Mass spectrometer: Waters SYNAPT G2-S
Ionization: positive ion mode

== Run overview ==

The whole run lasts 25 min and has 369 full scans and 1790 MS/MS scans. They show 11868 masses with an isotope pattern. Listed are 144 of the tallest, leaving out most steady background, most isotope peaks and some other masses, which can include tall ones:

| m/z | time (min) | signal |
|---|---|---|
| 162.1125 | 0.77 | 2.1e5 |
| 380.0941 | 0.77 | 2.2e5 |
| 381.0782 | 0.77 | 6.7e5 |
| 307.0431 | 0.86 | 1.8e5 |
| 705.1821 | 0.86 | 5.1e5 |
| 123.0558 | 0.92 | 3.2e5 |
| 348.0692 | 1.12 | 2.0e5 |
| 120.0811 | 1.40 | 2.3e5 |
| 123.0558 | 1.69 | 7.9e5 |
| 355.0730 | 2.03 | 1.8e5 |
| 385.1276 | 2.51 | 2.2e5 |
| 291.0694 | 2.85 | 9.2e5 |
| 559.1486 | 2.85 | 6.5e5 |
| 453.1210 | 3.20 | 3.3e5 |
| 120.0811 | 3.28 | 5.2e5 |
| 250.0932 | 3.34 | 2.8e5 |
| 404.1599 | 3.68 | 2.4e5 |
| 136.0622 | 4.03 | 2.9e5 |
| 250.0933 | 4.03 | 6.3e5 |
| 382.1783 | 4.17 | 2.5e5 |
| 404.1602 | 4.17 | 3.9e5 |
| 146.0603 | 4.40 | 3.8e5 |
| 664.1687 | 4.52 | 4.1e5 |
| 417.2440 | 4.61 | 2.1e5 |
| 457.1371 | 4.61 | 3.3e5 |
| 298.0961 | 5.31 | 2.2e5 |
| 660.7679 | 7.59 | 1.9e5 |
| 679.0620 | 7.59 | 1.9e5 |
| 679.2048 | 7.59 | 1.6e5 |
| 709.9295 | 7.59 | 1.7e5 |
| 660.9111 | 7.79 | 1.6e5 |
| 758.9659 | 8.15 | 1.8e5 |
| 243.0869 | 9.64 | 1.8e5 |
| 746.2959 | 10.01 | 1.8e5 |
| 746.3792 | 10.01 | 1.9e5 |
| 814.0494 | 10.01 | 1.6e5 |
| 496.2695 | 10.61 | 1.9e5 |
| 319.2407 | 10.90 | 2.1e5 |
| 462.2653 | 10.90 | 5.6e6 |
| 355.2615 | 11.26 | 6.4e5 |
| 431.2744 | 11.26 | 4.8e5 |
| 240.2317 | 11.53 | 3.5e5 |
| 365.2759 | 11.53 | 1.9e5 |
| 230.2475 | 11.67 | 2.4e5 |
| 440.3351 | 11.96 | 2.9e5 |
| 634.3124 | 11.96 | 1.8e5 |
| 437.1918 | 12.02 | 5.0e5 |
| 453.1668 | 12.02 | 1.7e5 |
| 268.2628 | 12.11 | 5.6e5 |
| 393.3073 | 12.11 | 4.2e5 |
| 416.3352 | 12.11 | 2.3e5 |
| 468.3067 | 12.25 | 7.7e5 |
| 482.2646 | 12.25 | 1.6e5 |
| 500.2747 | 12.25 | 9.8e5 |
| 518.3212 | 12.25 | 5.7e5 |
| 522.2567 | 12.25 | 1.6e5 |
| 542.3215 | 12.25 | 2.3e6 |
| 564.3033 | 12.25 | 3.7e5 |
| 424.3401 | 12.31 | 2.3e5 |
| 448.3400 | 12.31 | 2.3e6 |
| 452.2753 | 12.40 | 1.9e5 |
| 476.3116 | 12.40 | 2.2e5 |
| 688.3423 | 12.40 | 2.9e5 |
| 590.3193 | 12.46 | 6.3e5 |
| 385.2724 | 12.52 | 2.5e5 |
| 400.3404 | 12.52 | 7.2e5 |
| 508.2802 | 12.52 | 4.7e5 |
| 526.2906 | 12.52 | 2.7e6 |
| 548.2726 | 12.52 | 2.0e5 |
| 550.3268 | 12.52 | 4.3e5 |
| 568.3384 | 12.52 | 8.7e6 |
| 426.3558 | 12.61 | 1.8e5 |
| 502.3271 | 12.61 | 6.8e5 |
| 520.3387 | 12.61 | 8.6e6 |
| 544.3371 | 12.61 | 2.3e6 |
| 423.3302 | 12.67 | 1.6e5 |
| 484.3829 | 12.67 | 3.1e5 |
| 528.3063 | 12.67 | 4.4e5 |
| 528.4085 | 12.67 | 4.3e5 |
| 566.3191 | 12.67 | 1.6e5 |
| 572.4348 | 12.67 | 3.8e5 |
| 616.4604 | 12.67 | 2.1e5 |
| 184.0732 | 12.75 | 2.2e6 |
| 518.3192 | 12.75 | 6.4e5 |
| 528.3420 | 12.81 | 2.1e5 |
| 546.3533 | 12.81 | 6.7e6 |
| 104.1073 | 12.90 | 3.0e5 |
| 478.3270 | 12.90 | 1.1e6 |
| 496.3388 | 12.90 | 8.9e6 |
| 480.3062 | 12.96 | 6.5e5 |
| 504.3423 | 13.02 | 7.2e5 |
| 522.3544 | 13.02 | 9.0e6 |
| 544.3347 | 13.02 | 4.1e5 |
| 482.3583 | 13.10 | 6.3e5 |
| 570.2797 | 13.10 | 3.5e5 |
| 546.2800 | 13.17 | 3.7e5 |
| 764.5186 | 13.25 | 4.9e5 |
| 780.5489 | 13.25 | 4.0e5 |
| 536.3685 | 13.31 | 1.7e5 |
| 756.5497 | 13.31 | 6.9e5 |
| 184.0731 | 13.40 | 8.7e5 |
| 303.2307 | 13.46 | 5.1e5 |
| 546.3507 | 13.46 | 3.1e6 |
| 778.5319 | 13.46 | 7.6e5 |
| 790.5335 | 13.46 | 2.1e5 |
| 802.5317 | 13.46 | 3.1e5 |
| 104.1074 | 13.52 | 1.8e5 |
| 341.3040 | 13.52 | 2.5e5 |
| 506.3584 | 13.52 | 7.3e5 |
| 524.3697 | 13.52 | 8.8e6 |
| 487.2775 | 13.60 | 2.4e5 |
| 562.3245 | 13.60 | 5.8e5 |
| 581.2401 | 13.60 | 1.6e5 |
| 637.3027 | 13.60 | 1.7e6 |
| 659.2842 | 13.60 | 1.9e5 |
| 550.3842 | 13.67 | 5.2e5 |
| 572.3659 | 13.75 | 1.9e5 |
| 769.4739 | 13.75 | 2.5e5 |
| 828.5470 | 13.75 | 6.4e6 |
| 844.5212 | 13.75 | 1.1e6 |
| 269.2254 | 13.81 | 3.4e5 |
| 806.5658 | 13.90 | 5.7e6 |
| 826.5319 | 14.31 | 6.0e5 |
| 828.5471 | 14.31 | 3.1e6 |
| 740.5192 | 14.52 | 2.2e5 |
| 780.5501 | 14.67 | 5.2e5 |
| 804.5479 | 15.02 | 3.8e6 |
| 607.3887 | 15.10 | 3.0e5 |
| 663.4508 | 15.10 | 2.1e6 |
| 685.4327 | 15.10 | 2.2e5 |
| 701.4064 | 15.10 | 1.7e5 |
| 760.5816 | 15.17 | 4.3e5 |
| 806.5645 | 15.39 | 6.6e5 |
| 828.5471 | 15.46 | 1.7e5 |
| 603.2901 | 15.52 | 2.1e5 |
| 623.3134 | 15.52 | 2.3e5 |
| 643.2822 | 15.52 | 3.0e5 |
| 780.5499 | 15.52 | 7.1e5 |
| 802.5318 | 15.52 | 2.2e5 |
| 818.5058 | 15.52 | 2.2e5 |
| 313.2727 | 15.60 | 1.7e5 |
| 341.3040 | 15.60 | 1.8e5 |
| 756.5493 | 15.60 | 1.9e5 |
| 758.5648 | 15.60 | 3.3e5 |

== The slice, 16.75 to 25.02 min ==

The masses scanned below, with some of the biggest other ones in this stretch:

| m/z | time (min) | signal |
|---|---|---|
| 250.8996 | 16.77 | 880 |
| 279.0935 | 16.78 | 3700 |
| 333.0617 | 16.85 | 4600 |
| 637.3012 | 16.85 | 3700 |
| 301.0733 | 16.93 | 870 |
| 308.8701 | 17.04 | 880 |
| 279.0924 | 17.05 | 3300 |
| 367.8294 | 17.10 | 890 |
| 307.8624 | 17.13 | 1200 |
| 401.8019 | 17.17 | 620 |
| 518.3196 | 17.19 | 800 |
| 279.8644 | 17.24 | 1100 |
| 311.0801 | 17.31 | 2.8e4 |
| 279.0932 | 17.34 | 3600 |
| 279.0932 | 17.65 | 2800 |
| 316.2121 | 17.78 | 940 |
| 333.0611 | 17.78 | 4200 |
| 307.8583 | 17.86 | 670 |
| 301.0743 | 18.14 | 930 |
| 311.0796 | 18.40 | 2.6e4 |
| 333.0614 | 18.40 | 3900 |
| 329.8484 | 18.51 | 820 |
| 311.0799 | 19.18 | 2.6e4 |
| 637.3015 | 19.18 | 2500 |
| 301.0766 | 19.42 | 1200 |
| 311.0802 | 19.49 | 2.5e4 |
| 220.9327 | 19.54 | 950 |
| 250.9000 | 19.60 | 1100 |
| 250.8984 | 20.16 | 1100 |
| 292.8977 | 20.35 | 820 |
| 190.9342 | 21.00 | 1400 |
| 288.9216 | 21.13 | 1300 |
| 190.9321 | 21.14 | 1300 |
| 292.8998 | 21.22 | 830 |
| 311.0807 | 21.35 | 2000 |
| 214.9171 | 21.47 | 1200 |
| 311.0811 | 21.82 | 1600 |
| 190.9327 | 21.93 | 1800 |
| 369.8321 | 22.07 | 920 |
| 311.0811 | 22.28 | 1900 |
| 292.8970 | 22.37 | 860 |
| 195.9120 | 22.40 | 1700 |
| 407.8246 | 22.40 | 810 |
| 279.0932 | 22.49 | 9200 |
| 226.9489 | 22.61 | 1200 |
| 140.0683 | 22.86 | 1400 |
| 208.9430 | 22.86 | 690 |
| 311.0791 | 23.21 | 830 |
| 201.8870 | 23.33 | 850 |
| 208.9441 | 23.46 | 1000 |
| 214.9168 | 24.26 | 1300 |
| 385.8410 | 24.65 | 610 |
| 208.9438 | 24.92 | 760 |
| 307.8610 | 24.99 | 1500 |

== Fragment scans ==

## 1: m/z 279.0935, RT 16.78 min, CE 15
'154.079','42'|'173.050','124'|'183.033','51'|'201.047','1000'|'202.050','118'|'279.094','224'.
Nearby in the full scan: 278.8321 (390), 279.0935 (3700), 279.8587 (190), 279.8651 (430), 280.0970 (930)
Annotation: [M+H]+ of C18H15OP; best candidate, uncertain: Triphenylphosphine oxide, O=P(c1ccccc1)(c1ccccc1)c1ccccc1. (p = 0.58). Likely class: Benzene and substituted derivatives. This scan alone may not settle the call.
Peaks:
  279.094 C18H16OP+ precursor
  201.047 C12H10OP+ loss of C6H6
Structure candidates for C18H15OP [M+H]+, most likely first:
  Triphenylphosphine oxide, O=P(c1ccccc1)(c1ccccc1)c1ccccc1 (0.58)
  something else (0.42)

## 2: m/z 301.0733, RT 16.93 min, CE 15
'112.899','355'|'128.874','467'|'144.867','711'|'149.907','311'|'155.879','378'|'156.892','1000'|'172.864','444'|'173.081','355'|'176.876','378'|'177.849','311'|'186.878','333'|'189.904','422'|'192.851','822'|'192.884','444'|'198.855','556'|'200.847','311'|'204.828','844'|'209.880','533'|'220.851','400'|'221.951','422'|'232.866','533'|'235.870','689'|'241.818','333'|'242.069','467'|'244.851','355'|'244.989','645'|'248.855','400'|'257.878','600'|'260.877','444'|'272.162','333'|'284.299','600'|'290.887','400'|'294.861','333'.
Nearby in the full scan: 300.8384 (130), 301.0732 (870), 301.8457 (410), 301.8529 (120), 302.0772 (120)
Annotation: Composition C18H15NaOP+; not identified further. This ion alone may not settle the call. Some main peaks are unassigned, so the spectrum may be mixed.

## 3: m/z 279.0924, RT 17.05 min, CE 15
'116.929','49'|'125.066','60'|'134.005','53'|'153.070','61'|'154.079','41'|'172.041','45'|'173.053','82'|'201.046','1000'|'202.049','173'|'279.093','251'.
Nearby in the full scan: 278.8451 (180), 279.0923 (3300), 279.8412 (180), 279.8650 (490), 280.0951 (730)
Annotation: Ion C18H16OP+, likely [M+H]+ of C18H15OP; structure open. (p = 0.93). Likely class: Benzene and substituted derivatives. This scan alone may not settle the call.
Peaks:
  279.093 C18H16OP+ precursor
  201.046 C12H10OP+ loss of C6H6
Structure candidates for C18H15OP [M+H]+, most likely first:
  Triphenylphosphine oxide, O=P(c1ccccc1)(c1ccccc1)c1ccccc1 (0.10)
  something else (0.90)

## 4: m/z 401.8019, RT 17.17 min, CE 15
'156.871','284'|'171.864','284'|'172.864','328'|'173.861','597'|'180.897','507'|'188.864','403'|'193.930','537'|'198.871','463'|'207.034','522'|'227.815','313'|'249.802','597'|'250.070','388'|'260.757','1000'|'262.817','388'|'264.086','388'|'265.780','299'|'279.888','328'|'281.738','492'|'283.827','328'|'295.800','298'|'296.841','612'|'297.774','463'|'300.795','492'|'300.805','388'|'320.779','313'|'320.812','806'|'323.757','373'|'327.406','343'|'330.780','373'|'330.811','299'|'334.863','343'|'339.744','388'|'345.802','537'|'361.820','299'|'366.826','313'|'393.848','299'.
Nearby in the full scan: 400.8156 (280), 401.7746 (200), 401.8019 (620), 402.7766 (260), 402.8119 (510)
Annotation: Neutral losses: C6H6 to 323.757. Formula: undetermined. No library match. The spectrum may be mixed.

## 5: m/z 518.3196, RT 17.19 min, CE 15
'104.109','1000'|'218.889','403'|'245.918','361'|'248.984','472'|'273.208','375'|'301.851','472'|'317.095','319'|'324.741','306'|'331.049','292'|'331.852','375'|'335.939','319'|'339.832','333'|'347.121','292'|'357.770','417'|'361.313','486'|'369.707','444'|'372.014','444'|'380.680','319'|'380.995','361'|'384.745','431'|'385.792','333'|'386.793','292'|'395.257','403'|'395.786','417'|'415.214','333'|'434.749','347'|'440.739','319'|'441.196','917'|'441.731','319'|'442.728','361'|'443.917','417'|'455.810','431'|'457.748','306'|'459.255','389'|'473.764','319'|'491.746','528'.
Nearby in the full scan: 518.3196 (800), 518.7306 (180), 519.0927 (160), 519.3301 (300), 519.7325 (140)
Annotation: Ion formula probably C24H50NNaO7P+. Some main peaks are unassigned, so the spectrum may be mixed. The spectrum may be mixed.

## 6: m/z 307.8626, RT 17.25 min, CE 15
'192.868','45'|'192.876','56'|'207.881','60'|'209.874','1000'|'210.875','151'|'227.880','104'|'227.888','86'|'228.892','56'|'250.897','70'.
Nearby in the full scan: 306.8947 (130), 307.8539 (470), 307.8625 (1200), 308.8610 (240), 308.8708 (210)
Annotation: Reads as inorganic or metal-containing ion. This scan alone may not settle the call. (p = 0.78) The spectrum may be mixed.

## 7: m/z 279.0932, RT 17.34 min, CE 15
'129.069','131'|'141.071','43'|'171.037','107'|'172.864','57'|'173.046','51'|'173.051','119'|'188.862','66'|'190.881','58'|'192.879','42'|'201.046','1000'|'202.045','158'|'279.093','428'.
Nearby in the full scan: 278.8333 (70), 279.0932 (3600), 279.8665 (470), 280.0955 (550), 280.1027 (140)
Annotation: [M+H]+ of C18H15OP; best candidate, uncertain: Triphenylphosphine oxide, O=P(c1ccccc1)(c1ccccc1)c1ccccc1. (p = 0.54). Likely class: Benzene and substituted derivatives. This scan alone may not settle the call.
Peaks:
  279.093 C18H16OP+ precursor
  201.046 C12H10OP+ loss of C6H6
Structure candidates for C18H15OP [M+H]+, most likely first:
  Triphenylphosphine oxide, O=P(c1ccccc1)(c1ccccc1)c1ccccc1 (0.54)
  something else (0.46)

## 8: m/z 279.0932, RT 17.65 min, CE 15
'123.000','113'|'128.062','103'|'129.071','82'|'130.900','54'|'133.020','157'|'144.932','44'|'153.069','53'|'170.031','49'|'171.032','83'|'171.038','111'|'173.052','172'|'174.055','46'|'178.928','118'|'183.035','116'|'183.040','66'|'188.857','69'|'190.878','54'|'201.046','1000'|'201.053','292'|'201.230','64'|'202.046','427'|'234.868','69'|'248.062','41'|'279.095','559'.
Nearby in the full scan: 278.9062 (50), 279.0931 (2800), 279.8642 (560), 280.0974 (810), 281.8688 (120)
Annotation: [M+H]+ of C18H15OP; best candidate, uncertain: Triphenylphosphine oxide, O=P(c1ccccc1)(c1ccccc1)c1ccccc1. (p = 0.67). Likely class: Benzene and substituted derivatives. This scan alone may not settle the call.
Peaks:
  279.095 C18H16OP+ precursor
  201.046 C12H10OP+ loss of C6H6
  123.000 C6H4OP+ loss of C12H12
Structure candidates for C18H15OP [M+H]+, most likely first:
  Triphenylphosphine oxide, O=P(c1ccccc1)(c1ccccc1)c1ccccc1 (0.67)
  something else (0.33)

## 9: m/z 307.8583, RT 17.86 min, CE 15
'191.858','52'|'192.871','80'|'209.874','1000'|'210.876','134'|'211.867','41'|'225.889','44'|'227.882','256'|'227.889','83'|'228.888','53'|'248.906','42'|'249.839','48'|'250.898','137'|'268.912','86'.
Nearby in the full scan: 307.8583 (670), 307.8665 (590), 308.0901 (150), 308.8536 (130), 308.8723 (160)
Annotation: Reads as inorganic or metal-containing ion. (p = 0.80) The spectrum may be mixed.

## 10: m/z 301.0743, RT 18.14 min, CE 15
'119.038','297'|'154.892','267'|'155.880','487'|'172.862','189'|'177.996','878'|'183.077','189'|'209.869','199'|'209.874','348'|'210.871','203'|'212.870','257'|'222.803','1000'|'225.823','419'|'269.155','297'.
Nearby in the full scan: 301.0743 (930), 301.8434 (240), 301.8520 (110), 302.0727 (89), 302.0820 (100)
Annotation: Composition C18H15NaOP+; not identified further. This ion alone may not settle the call. Some main peaks are unassigned, so the spectrum may be mixed.

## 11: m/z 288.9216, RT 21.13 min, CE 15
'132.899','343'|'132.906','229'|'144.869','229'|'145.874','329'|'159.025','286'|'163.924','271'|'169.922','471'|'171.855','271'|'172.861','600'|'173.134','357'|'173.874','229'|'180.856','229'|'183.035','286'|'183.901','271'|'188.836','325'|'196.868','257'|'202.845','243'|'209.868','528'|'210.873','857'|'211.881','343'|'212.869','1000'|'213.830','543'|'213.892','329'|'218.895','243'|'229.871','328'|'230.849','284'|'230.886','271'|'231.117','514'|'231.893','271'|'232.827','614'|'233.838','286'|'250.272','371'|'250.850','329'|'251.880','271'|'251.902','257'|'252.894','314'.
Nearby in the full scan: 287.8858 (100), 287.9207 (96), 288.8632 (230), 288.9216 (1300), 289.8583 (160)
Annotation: Neutral losses: C2H5NO2 to 213.892. Formula: undetermined. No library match.

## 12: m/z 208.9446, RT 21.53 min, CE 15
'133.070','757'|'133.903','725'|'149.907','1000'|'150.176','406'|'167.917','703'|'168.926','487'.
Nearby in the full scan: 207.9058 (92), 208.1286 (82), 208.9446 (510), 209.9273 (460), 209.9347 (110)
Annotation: Reads as inorganic or metal-containing ion. This scan alone may not settle the call. (p = 0.78) The spectrum may be mixed.

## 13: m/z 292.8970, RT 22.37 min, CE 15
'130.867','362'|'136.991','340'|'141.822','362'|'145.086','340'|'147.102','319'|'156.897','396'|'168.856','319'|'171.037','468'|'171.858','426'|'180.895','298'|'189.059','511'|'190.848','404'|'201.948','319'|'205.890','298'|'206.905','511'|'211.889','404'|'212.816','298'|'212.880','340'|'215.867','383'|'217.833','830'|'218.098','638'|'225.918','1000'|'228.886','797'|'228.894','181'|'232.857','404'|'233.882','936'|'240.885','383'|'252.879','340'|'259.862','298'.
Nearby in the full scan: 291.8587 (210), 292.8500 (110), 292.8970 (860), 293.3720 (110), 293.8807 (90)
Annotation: Formula: undetermined. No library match. The spectrum may be mixed.

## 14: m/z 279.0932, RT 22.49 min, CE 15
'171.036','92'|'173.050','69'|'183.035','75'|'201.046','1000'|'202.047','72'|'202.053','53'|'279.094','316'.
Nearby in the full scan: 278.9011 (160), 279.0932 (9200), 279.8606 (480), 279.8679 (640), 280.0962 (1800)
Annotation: [M+H]+ of C18H15OP; best candidate, uncertain: Triphenylphosphine oxide, O=P(c1ccccc1)(c1ccccc1)c1ccccc1. (p = 0.69). Likely class: Benzene and substituted derivatives. This scan alone may not settle the call.
Peaks:
  279.094 C18H16OP+ precursor
  201.046 C12H10OP+ loss of C6H6
Structure candidates for C18H15OP [M+H]+, most likely first:
  Triphenylphosphine oxide, O=P(c1ccccc1)(c1ccccc1)c1ccccc1 (0.69)
  something else (0.31)

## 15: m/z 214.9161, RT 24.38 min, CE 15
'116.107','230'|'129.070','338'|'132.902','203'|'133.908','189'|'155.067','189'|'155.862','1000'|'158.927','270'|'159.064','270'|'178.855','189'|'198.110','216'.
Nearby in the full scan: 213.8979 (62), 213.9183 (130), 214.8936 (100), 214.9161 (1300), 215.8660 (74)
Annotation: Formula: undetermined. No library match.

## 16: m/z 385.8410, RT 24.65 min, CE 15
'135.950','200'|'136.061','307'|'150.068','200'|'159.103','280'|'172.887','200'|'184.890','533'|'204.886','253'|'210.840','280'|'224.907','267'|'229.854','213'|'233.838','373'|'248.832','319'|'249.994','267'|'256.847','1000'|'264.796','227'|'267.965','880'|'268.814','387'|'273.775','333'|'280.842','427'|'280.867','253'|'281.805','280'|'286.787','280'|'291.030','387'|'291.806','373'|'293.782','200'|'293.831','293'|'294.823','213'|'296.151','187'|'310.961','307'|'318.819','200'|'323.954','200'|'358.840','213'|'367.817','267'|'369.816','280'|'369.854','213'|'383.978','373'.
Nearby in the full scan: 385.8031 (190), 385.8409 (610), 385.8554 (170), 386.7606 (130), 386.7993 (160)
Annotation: Ion formula probably C9H7Br2ClNO4+. Some main peaks are unassigned, so the spectrum may be mixed. The spectrum may be mixed.

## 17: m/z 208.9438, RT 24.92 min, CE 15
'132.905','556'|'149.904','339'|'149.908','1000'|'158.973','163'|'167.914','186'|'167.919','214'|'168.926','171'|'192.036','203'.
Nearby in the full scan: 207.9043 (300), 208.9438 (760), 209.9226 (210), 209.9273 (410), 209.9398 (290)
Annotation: Reads as inorganic or metal-containing ion. This scan alone may not settle the call. (p = 0.78)

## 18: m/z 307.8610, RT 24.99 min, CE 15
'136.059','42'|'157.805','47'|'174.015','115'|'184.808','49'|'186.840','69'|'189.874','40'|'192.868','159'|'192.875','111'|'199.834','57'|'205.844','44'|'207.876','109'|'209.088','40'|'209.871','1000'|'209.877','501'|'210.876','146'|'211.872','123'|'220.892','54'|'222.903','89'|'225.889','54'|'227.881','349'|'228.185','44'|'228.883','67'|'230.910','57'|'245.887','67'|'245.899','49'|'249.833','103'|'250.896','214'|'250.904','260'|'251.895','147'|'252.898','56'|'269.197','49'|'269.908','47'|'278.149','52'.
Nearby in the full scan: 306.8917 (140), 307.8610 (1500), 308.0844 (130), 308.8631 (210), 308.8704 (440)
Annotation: Reads as inorganic or metal-containing ion. This scan alone may not settle the call. (p = 0.78)

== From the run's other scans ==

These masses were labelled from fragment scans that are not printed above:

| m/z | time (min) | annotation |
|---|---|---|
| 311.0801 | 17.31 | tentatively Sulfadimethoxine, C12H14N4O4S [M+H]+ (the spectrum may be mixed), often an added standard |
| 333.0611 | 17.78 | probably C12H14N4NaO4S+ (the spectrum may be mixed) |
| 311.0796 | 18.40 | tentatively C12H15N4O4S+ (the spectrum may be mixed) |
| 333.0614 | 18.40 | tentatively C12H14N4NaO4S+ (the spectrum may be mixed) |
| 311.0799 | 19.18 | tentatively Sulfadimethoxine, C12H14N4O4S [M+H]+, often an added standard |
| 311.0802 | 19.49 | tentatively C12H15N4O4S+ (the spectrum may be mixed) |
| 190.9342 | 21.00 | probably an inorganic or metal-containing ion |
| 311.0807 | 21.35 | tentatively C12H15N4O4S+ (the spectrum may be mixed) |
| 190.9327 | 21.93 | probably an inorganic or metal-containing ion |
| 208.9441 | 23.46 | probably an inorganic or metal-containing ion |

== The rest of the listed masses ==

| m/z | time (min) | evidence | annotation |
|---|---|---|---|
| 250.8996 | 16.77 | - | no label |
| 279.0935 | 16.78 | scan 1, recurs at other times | tentatively Triphenylphosphine oxide, C18H15OP [M+H]+, usually a lab contaminant (perhaps background, or a peak's tail) |
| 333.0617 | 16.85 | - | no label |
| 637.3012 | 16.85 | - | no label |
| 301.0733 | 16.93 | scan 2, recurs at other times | probably C18H15NaOP+ (the spectrum may be mixed) (perhaps background, or a peak's tail) |
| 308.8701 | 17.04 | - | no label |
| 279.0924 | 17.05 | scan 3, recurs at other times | probably C18H15OP [M+H]+ (perhaps background, or a peak's tail) |
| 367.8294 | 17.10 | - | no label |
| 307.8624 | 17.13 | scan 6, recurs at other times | probably an inorganic or metal-containing ion (perhaps background, or a peak's tail) |
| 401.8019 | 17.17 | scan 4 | no label |
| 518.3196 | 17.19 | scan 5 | tentatively C24H50NNaO7P+ (the spectrum may be mixed) |
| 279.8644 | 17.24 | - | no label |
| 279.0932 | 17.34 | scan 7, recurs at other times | tentatively Triphenylphosphine oxide, C18H15OP [M+H]+, usually a lab contaminant (perhaps background, or a peak's tail) |
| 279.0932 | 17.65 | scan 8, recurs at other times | tentatively Triphenylphosphine oxide, C18H15OP [M+H]+, usually a lab contaminant (perhaps background, or a peak's tail) |
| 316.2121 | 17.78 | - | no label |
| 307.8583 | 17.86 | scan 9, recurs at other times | probably an inorganic or metal-containing ion (perhaps background, or a peak's tail) |
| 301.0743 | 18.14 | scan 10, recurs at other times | probably C18H15NaOP+ (the spectrum may be mixed) (perhaps background, or a peak's tail) |
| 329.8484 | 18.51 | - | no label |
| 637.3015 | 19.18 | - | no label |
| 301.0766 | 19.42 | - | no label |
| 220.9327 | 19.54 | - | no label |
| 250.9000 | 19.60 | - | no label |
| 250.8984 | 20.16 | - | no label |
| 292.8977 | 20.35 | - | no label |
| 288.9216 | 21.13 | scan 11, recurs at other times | no label (perhaps background, or a peak's tail) |
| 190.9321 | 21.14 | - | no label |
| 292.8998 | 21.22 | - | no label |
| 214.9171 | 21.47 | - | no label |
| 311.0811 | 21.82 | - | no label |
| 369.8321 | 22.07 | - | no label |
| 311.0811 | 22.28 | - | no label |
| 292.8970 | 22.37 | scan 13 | no label |
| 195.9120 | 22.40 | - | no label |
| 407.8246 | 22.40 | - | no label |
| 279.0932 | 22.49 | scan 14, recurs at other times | tentatively Triphenylphosphine oxide, C18H15OP [M+H]+, usually a lab contaminant (perhaps background, or a peak's tail) |
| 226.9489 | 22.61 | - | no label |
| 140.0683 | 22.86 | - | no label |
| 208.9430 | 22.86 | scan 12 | probably an inorganic or metal-containing ion |
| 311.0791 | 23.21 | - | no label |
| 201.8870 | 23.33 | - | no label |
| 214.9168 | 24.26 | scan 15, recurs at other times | no label (perhaps background, or a peak's tail) |
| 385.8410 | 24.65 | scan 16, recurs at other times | tentatively C9H7Br2ClNO4+ (the spectrum may be mixed) (perhaps background, or a peak's tail) |
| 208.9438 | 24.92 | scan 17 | probably an inorganic or metal-containing ion |
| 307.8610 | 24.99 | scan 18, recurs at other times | probably an inorganic or metal-containing ion (perhaps background, or a peak's tail) |